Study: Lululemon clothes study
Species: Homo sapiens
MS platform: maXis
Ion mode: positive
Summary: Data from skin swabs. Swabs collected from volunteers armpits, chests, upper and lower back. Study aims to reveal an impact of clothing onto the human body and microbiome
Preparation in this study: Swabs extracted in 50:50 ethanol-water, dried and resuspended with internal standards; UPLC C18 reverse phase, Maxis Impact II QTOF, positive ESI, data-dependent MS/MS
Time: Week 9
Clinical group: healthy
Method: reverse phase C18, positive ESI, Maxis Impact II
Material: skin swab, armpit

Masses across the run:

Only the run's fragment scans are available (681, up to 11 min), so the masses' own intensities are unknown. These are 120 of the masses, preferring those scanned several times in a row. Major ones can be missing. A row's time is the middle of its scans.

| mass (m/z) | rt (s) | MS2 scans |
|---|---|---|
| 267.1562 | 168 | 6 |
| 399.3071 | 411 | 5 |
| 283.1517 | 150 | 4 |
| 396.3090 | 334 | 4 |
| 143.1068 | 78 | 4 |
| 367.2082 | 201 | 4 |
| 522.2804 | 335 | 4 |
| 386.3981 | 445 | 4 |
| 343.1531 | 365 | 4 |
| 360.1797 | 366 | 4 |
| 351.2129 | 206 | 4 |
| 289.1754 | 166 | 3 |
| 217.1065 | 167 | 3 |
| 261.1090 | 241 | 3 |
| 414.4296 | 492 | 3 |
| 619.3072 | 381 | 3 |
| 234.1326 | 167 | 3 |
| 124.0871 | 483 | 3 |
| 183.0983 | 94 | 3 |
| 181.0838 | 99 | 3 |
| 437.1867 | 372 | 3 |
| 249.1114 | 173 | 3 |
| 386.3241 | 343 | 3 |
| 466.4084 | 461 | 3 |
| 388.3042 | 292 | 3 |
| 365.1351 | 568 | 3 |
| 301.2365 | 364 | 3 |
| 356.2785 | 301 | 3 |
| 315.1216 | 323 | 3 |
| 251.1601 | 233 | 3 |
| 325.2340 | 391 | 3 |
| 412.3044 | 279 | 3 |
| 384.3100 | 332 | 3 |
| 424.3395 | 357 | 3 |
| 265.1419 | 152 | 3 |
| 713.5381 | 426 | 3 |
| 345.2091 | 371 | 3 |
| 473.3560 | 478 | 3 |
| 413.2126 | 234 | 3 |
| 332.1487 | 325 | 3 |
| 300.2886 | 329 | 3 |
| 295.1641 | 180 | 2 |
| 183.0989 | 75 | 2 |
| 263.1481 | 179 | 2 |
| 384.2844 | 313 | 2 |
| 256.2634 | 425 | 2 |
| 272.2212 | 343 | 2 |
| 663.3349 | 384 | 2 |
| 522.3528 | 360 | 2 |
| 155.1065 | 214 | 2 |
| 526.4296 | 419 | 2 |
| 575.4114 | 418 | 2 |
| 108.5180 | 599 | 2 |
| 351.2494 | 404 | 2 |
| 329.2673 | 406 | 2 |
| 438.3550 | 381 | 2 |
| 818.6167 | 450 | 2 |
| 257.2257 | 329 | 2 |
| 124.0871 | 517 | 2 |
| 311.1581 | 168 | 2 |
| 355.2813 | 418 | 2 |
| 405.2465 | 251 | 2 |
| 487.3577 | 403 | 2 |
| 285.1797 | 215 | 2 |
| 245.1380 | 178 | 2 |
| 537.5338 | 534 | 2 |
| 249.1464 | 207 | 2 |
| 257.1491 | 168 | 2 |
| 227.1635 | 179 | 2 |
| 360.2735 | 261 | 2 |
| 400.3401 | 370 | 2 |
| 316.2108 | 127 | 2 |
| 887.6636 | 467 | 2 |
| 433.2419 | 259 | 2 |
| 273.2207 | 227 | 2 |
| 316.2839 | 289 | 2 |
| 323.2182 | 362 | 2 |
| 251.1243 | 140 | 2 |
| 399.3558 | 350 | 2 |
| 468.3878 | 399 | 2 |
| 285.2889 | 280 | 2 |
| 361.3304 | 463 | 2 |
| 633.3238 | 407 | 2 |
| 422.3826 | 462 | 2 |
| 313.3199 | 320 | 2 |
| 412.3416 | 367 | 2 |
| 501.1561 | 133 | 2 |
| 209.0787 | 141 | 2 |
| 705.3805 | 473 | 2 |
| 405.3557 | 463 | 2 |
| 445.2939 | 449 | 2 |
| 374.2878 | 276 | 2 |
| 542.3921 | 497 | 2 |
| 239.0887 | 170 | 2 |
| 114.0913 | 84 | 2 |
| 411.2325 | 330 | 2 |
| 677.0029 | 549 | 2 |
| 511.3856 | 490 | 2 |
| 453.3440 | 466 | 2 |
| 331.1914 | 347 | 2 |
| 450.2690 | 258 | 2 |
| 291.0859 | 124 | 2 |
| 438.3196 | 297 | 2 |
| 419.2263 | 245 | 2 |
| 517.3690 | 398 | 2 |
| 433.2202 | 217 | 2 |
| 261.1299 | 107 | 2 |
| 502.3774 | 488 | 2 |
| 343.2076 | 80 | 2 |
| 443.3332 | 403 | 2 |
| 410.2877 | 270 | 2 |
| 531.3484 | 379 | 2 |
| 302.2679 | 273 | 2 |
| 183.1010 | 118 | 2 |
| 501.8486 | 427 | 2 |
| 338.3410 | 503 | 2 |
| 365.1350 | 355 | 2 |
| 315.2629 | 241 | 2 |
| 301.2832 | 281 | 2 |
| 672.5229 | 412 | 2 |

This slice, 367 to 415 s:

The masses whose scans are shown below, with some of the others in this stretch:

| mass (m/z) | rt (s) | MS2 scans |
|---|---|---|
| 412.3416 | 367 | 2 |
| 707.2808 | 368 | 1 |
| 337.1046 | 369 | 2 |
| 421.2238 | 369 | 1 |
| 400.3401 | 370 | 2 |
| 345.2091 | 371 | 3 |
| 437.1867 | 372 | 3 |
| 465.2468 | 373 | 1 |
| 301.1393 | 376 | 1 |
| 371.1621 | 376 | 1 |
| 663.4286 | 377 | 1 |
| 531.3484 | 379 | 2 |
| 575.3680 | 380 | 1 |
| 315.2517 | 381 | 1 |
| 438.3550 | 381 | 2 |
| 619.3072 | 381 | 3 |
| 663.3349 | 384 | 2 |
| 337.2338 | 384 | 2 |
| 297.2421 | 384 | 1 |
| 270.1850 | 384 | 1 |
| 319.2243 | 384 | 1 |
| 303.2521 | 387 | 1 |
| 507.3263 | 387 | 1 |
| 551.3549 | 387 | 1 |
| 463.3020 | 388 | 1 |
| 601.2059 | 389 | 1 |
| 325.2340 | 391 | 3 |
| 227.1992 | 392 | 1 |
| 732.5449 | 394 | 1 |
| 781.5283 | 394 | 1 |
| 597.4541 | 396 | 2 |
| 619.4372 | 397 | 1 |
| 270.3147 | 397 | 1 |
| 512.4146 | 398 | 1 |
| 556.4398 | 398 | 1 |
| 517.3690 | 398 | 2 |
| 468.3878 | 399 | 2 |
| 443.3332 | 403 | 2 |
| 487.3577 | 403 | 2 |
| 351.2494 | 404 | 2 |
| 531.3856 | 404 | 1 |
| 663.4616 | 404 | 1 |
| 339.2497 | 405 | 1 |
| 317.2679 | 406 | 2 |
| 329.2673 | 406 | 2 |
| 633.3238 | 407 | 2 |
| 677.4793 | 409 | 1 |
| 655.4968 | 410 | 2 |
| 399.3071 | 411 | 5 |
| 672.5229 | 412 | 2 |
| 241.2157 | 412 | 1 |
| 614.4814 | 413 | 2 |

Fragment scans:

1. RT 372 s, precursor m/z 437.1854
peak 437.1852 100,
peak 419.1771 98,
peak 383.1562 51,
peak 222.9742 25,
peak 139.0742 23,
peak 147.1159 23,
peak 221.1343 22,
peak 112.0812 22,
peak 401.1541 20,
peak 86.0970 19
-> Mass differences fit H2O to 419.1771, 3 H2O to 383.1562. Small ions: 86.0970 C5H12N+. Tentative formulas, best first: C18H34N2O6PS+ 0.15. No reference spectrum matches.

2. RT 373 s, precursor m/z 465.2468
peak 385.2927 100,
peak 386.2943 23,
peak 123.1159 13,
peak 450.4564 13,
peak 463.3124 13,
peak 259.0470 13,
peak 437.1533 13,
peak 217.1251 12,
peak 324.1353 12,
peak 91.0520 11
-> Tentatively CCCCCCCCCCCCOCCOCCOCCOCCOS(=O)(=O)O or a related isomer (C20H42O8S, [M+Na]+). (p = 0.65). Likely class: Organic sulfuric acids and derivatives. Another ion of the same compound would help confirm this.
Assigned peaks:
- 217.1251 = C11H21O2S+
- 259.0470 = C7H15O8S+
- 385.2927 = C20H42NaO5+ loss of SO3

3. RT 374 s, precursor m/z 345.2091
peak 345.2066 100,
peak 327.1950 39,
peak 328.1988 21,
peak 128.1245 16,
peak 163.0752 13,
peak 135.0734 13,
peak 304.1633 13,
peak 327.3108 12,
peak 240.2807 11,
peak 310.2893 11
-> Best ion formula, uncertain: C21H29O4+. A better scan would help confirm this.

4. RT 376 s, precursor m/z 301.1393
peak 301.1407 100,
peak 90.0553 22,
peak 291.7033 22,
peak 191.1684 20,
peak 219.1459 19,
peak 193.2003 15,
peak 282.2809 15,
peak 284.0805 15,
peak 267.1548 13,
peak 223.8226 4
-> Best ion formula, uncertain: C16H22NaO4+. A better scan would help confirm this. Some main peaks are unassigned, so the spectrum may be mixed.

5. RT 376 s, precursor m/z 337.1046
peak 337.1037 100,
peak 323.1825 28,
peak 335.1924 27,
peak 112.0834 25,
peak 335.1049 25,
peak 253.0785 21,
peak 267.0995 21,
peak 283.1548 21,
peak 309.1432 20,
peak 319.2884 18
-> Best ion formula, uncertain: C18H18NaO5+. Another ion of the same compound would help confirm this. Some main peaks are unassigned, so the spectrum may be mixed.

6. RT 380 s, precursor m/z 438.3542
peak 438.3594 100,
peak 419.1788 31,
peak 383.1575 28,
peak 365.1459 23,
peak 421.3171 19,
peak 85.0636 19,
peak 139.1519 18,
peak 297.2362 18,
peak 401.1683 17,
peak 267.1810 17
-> Best ion formula, uncertain: C26H48NO4+. A better scan would help confirm this.

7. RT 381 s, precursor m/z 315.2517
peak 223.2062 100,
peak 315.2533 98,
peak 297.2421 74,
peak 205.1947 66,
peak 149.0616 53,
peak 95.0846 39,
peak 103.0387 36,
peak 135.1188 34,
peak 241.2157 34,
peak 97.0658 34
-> Likely the lipid MG 15:1 (C18H34O4, [M+H]+). (p = 0.74).
Assigned peaks:
- 95.0846 = C7H11+
- 97.0658 = C6H9O+
- 103.0387 = C4H7O3+
- 135.1188 = C10H15+
- 205.1947 = C15H25+
- 223.2062 = C15H27O+ loss of C3H8O3
- 241.2157 = C15H29O2+ loss of C3H6O2
- 297.2421 = C18H33O3+ loss of H2O
- 315.2533 = C18H35O4+ (precursor)

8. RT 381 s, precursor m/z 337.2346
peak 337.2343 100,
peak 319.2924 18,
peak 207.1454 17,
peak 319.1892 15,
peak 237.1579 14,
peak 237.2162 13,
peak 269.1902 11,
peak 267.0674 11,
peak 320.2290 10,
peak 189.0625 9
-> Elutes with scan 7, and together they fit one molecule, C18H34O4, as [M+H]+ there and [M+Na]+ here. That would make the ion C18H34NaO4+.

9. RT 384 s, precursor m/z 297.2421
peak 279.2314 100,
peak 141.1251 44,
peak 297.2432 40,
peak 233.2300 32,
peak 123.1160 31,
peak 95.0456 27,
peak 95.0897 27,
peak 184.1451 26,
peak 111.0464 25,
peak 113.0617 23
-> The ion is C18H33O3+.

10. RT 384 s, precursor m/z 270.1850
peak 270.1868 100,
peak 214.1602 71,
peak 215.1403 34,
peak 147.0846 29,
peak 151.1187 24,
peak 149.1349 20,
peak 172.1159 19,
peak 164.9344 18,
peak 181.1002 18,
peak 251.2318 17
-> Best ion formula, uncertain: C18H24NO+.

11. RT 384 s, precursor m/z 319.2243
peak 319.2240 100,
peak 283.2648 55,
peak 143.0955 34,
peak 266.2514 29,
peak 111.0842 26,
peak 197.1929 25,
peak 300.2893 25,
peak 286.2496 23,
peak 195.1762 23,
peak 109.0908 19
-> Best ion formula, uncertain: C20H31O3+. A better scan would help confirm this. Some main peaks are unassigned, so the spectrum may be mixed.

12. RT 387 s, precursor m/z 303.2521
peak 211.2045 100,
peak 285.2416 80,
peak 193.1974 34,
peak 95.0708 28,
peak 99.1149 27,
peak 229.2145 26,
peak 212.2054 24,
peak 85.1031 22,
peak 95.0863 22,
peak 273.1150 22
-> Tentatively the lipid MG 14:0 (C17H34O4, [M+H]+). (p = 0.56).
Assigned peaks:
- 85.1031 = C6H13+
- 95.0863 = C7H11+
- 193.1974 = C14H25+
- 211.2045 = C14H27O+ loss of C3H8O3
- 229.2145 = C14H29O2+ loss of C3H6O2
- 285.2416 = C17H33O3+ loss of H2O

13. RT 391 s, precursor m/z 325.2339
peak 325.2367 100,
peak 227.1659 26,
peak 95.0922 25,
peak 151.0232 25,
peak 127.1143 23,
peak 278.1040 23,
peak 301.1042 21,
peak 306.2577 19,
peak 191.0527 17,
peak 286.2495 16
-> Appears at about the same time as scan 12, and together they fit one molecule, C17H34O4, as [M+H]+ there and [M+Na]+ here. That would make the ion C17H34NaO4+.

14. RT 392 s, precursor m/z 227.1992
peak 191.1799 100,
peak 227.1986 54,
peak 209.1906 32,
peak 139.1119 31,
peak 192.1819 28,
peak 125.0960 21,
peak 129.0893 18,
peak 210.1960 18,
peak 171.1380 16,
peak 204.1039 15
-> Ion C14H27O2+, likely [M+H]+ of C14H26O2; structure open. (p = 0.81). Likely class: Lactones.
Chance of each structure for C14H26O2 [M+H]+:
- gamma-Tetradecalactone, CCCCCCCCCCC1CCC(=O)O1 0.29
- delta-Tetradecalactone, CCCCCCCCCC1CCCC(=O)O1 0.16
- 5-(5-methylnonyl)oxolan-2-one, CCCCC(C)CCCCC1CCC(=O)O1 0.06
- 10-pentyloxecan-2-one, CCCCCC1CCCCCCCC(=O)O1 0.03
- something else 0.46
Assigned peaks:
- 125.0960 = C8H13O+ loss of C6H14O
- 129.0893 = C7H13O2+ loss of C7H14
- 139.1119 = C9H15O+ loss of C5H12O
- 171.1380 = C10H19O2+ loss of C4H8
- 191.1799 = C14H23+ loss of 2 H2O
- 209.1906 = C14H25O+ loss of H2O
- 227.1986 = C14H27O2+ (precursor)

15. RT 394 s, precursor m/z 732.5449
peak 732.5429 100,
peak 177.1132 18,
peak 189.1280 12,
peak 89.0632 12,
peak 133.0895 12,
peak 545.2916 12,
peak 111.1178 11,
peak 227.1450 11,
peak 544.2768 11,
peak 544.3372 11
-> Best ion formula, uncertain: C36H78NO13+. A better scan would help confirm this.

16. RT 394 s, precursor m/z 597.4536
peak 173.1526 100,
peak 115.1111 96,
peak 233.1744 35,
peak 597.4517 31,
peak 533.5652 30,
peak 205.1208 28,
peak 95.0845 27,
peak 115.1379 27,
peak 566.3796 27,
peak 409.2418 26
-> Best ion formula, uncertain: C31H65O10+. A better scan would help confirm this. Some main peaks are unassigned, so the spectrum may be mixed.

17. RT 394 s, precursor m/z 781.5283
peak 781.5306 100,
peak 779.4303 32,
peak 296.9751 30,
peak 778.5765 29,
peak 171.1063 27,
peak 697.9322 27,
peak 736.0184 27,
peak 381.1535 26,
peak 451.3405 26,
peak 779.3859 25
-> Best ion formula, uncertain: C38H78NaO14+. Another ion of the same compound would help confirm this. Some main peaks are unassigned, so the spectrum may be mixed.

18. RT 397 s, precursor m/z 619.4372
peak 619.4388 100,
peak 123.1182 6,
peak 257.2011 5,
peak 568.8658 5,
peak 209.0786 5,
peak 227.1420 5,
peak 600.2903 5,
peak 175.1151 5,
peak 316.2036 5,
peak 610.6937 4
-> Best ion formula, uncertain: C31H64NaO10+. Another ion of the same compound would help confirm this.

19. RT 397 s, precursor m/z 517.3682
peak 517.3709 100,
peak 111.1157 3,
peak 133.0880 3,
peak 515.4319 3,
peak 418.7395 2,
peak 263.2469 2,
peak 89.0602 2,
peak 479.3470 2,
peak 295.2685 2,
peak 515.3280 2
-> Best ion formula, uncertain: C26H54NaO8+. Another ion of the same compound would help confirm this.

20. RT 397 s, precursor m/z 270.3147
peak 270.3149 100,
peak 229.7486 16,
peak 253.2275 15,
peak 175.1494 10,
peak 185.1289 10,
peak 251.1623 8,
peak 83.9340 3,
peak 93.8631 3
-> Best ion formula, uncertain: C18H40N+.

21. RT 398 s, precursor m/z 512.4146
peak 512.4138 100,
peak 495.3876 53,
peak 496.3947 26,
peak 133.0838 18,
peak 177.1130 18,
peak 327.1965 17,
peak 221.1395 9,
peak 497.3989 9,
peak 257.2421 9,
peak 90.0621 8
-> [M+NH4]+ of C26H54O8; probably Dodecylheptaglycol, CCCCCCCCCCCCOCCOCCOCCOCCOCCOCCOCCO or a near isomer.

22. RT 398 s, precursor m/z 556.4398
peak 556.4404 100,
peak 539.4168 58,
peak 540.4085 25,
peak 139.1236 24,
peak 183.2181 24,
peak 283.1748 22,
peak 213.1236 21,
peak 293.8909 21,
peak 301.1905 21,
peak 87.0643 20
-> Best ion formula, uncertain: C28H62NO9+.

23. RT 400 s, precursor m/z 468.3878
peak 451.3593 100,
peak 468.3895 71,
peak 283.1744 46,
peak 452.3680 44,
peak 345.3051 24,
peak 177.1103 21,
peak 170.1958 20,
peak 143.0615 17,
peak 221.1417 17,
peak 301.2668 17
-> Best ion formula, uncertain: C24H54NO7+. Another ion of the same compound would help confirm this.

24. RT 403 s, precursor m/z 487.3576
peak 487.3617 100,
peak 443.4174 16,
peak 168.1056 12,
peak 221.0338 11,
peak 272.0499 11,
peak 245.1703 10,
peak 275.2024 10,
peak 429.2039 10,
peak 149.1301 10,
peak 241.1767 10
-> Best ion formula, uncertain: C25H52NaO7+. Another ion of the same compound would help confirm this.

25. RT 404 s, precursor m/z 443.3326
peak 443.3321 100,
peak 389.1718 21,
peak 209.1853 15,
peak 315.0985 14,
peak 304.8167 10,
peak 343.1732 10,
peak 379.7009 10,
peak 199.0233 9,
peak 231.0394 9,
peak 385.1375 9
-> Best ion formula, uncertain: C23H48NaO6+. Another ion of the same compound would help confirm this.

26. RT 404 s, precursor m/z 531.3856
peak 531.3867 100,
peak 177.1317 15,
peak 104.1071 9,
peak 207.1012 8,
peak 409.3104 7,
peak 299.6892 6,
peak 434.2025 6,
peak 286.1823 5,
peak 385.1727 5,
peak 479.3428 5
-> Best ion formula, uncertain: C27H56NaO8+. Another ion of the same compound would help confirm this.

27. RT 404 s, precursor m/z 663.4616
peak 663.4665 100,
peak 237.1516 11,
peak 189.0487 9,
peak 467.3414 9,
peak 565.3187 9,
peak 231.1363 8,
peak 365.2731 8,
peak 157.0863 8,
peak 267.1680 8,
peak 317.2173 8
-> Best ion formula, uncertain: C33H68NaO11+. Another ion of the same compound would help confirm this.

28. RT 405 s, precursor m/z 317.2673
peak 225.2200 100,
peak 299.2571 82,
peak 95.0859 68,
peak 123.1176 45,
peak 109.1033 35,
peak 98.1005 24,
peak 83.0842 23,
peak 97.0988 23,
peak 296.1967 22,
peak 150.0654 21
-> Ion C18H37O4+, likely [M+H]+ of C18H36O4; structure open. (p = 0.79).
Assigned peaks:
- 83.0842 = C6H11+
- 95.0859 = C7H11+
- 123.1176 = C9H15+
- 225.2200 = C15H29O+ loss of C3H8O3
- 299.2571 = C18H35O3+ loss of H2O

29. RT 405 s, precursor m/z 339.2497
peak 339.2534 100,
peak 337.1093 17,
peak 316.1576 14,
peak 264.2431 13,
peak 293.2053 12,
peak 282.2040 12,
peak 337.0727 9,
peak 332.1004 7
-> Appears at about the same time as scan 28, and the two masses fit one molecule, C18H36O4, as [M+H]+ there and [M+Na]+ here. So this ion is probably C18H36NaO4+.

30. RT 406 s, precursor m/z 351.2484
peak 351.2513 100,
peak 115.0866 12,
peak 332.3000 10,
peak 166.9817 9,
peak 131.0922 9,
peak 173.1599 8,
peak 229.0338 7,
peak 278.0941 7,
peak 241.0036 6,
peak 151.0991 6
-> The ion is C19H36NaO4+. Another ion of the same compound would help confirm this.

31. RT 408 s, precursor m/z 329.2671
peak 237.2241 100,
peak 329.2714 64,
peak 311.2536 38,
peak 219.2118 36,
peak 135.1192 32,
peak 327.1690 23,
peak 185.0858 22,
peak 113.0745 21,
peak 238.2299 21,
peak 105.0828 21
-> Tentatively the lipid MG 16:1 (C19H36O4, [M+H]+). Some main peaks are unassigned, so the spectrum may be mixed.

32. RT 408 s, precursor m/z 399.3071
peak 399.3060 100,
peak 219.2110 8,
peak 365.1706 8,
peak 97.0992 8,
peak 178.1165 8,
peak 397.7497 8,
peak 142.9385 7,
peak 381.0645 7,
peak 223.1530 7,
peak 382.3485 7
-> Best ion formula, uncertain: C21H44NaO5+. Another ion of the same compound would help confirm this.

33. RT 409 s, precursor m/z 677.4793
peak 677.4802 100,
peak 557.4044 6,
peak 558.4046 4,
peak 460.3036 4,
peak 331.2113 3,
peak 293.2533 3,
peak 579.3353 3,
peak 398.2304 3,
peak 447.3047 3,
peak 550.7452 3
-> The ion is C34H70NaO11+. Another ion of the same compound would help confirm this.

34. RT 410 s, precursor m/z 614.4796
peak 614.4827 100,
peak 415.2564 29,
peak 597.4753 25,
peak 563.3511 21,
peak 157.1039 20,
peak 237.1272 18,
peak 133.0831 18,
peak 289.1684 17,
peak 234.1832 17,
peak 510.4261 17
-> Best ion formula, uncertain: C31H68NO10+. A better scan would help confirm this.

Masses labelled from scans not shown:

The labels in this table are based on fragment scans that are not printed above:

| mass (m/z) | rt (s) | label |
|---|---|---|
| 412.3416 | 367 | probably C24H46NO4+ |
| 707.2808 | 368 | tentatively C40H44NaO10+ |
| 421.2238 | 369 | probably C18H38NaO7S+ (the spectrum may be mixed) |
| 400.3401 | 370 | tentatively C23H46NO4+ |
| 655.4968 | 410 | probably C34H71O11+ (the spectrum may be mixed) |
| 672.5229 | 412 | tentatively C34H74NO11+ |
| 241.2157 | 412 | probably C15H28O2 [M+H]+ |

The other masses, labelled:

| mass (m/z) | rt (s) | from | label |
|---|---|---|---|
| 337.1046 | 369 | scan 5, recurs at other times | tentatively C18H18NaO5+ (the spectrum may be mixed) (perhaps background, or a peak's tail) |
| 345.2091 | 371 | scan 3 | tentatively C21H29O4+ |
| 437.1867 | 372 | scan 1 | not assigned |
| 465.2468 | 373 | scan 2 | tentatively CCCCCCCCCCCCOCCOCCOCCOCCOS(=O)(=O)O or an isomer, C20H42O8S [M+Na]+, usually a lab contaminant |
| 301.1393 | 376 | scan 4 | tentatively C16H22NaO4+ (the spectrum may be mixed) |
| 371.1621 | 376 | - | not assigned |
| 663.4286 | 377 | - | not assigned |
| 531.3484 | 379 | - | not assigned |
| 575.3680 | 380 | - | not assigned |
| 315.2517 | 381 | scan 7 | likely MG 15:1, C18H34O4 [M+H]+ |
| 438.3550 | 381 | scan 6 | tentatively C26H48NO4+ |
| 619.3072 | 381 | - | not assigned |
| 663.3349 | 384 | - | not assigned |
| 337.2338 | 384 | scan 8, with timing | probably [M+Na]+ of the molecule that gives 315.2517 (likely MG 15:1) |
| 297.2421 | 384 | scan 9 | probably C18H33O3+ |
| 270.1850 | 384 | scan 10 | tentatively C18H24NO+ |
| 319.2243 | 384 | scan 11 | tentatively C20H31O3+ (the spectrum may be mixed) |
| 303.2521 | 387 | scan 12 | tentatively MG 14:0, C17H34O4 [M+H]+ |
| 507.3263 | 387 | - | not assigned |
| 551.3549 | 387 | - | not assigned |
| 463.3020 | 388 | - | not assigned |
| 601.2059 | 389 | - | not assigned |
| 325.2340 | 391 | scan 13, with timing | probably [M+Na]+ of the molecule that gives 303.2521 (tentatively MG 14:0) |
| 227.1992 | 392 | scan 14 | probably C14H26O2 [M+H]+ |
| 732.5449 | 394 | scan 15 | tentatively C36H78NO13+ |
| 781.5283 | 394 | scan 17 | tentatively C38H78NaO14+ (the spectrum may be mixed) |
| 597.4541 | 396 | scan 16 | tentatively C31H65O10+ (the spectrum may be mixed) |
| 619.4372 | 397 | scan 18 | tentatively C31H64NaO10+ |
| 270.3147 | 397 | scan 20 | tentatively C18H40N+ |
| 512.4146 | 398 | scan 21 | likely Dodecylheptaglycol or an isomer, C26H54O8 [M+NH4]+, usually a lab contaminant |
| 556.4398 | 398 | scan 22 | tentatively C28H62NO9+ |
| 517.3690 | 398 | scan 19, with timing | probably [M+Na]+ of the molecule that gives 512.4146 (likely Dodecylheptaglycol or an isomer), usually a lab contaminant |
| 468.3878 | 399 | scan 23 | tentatively C24H54NO7+ |
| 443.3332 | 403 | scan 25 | tentatively C23H48NaO6+, in a PEG-type series, so probably a contaminant |
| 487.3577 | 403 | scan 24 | tentatively C25H52NaO7+, in a PEG-type series, so probably a contaminant |
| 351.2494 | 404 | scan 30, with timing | probably [M+Na]+ of the molecule that gives 329.2673 (tentatively MG 16:1) |
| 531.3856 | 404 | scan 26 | tentatively C27H56NaO8+, in a PEG-type series, so probably a contaminant |
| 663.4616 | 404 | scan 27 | tentatively C33H68NaO11+ |
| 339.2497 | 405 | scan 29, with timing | probably [M+Na]+ of the molecule that gives 317.2679 (C18H36O4) |
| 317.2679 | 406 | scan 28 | probably C18H36O4 [M+H]+ |
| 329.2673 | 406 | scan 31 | tentatively MG 16:1, C19H36O4 [M+H]+ (the spectrum may be mixed) |
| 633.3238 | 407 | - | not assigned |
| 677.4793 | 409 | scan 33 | probably C34H70NaO11+ |
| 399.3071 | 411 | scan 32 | tentatively C21H44NaO5+, in a PEG-type series, so probably a contaminant |
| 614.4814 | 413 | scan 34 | tentatively C31H68NO10+, in a PEG-type series, so probably a contaminant |

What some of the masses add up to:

- At 381 s, 2 masses probably come from one molecule, likely MG 15:1 (C18H34O4): 315.2517 [M+H]+ and 337.2338 [M+Na]+.
- At 387 s, 2 masses probably come from one molecule, tentatively MG 14:0 (C17H34O4): 303.2521 [M+H]+ and 325.2340 [M+Na]+.
- At 398 s, 2 masses probably come from one molecule, likely Dodecylheptaglycol or an isomer (C26H54O8), usually a lab contaminant: 512.4146 [M+NH4]+ and 517.3690 [M+Na]+.
- At 406 s, 2 masses probably come from one molecule, C18H36O4: 317.2679 [M+H]+ and 339.2497 [M+Na]+.
- At 406 s, 2 masses probably come from one molecule, tentatively MG 16:1 (C19H36O4): 329.2673 [M+H]+ and 351.2494 [M+Na]+.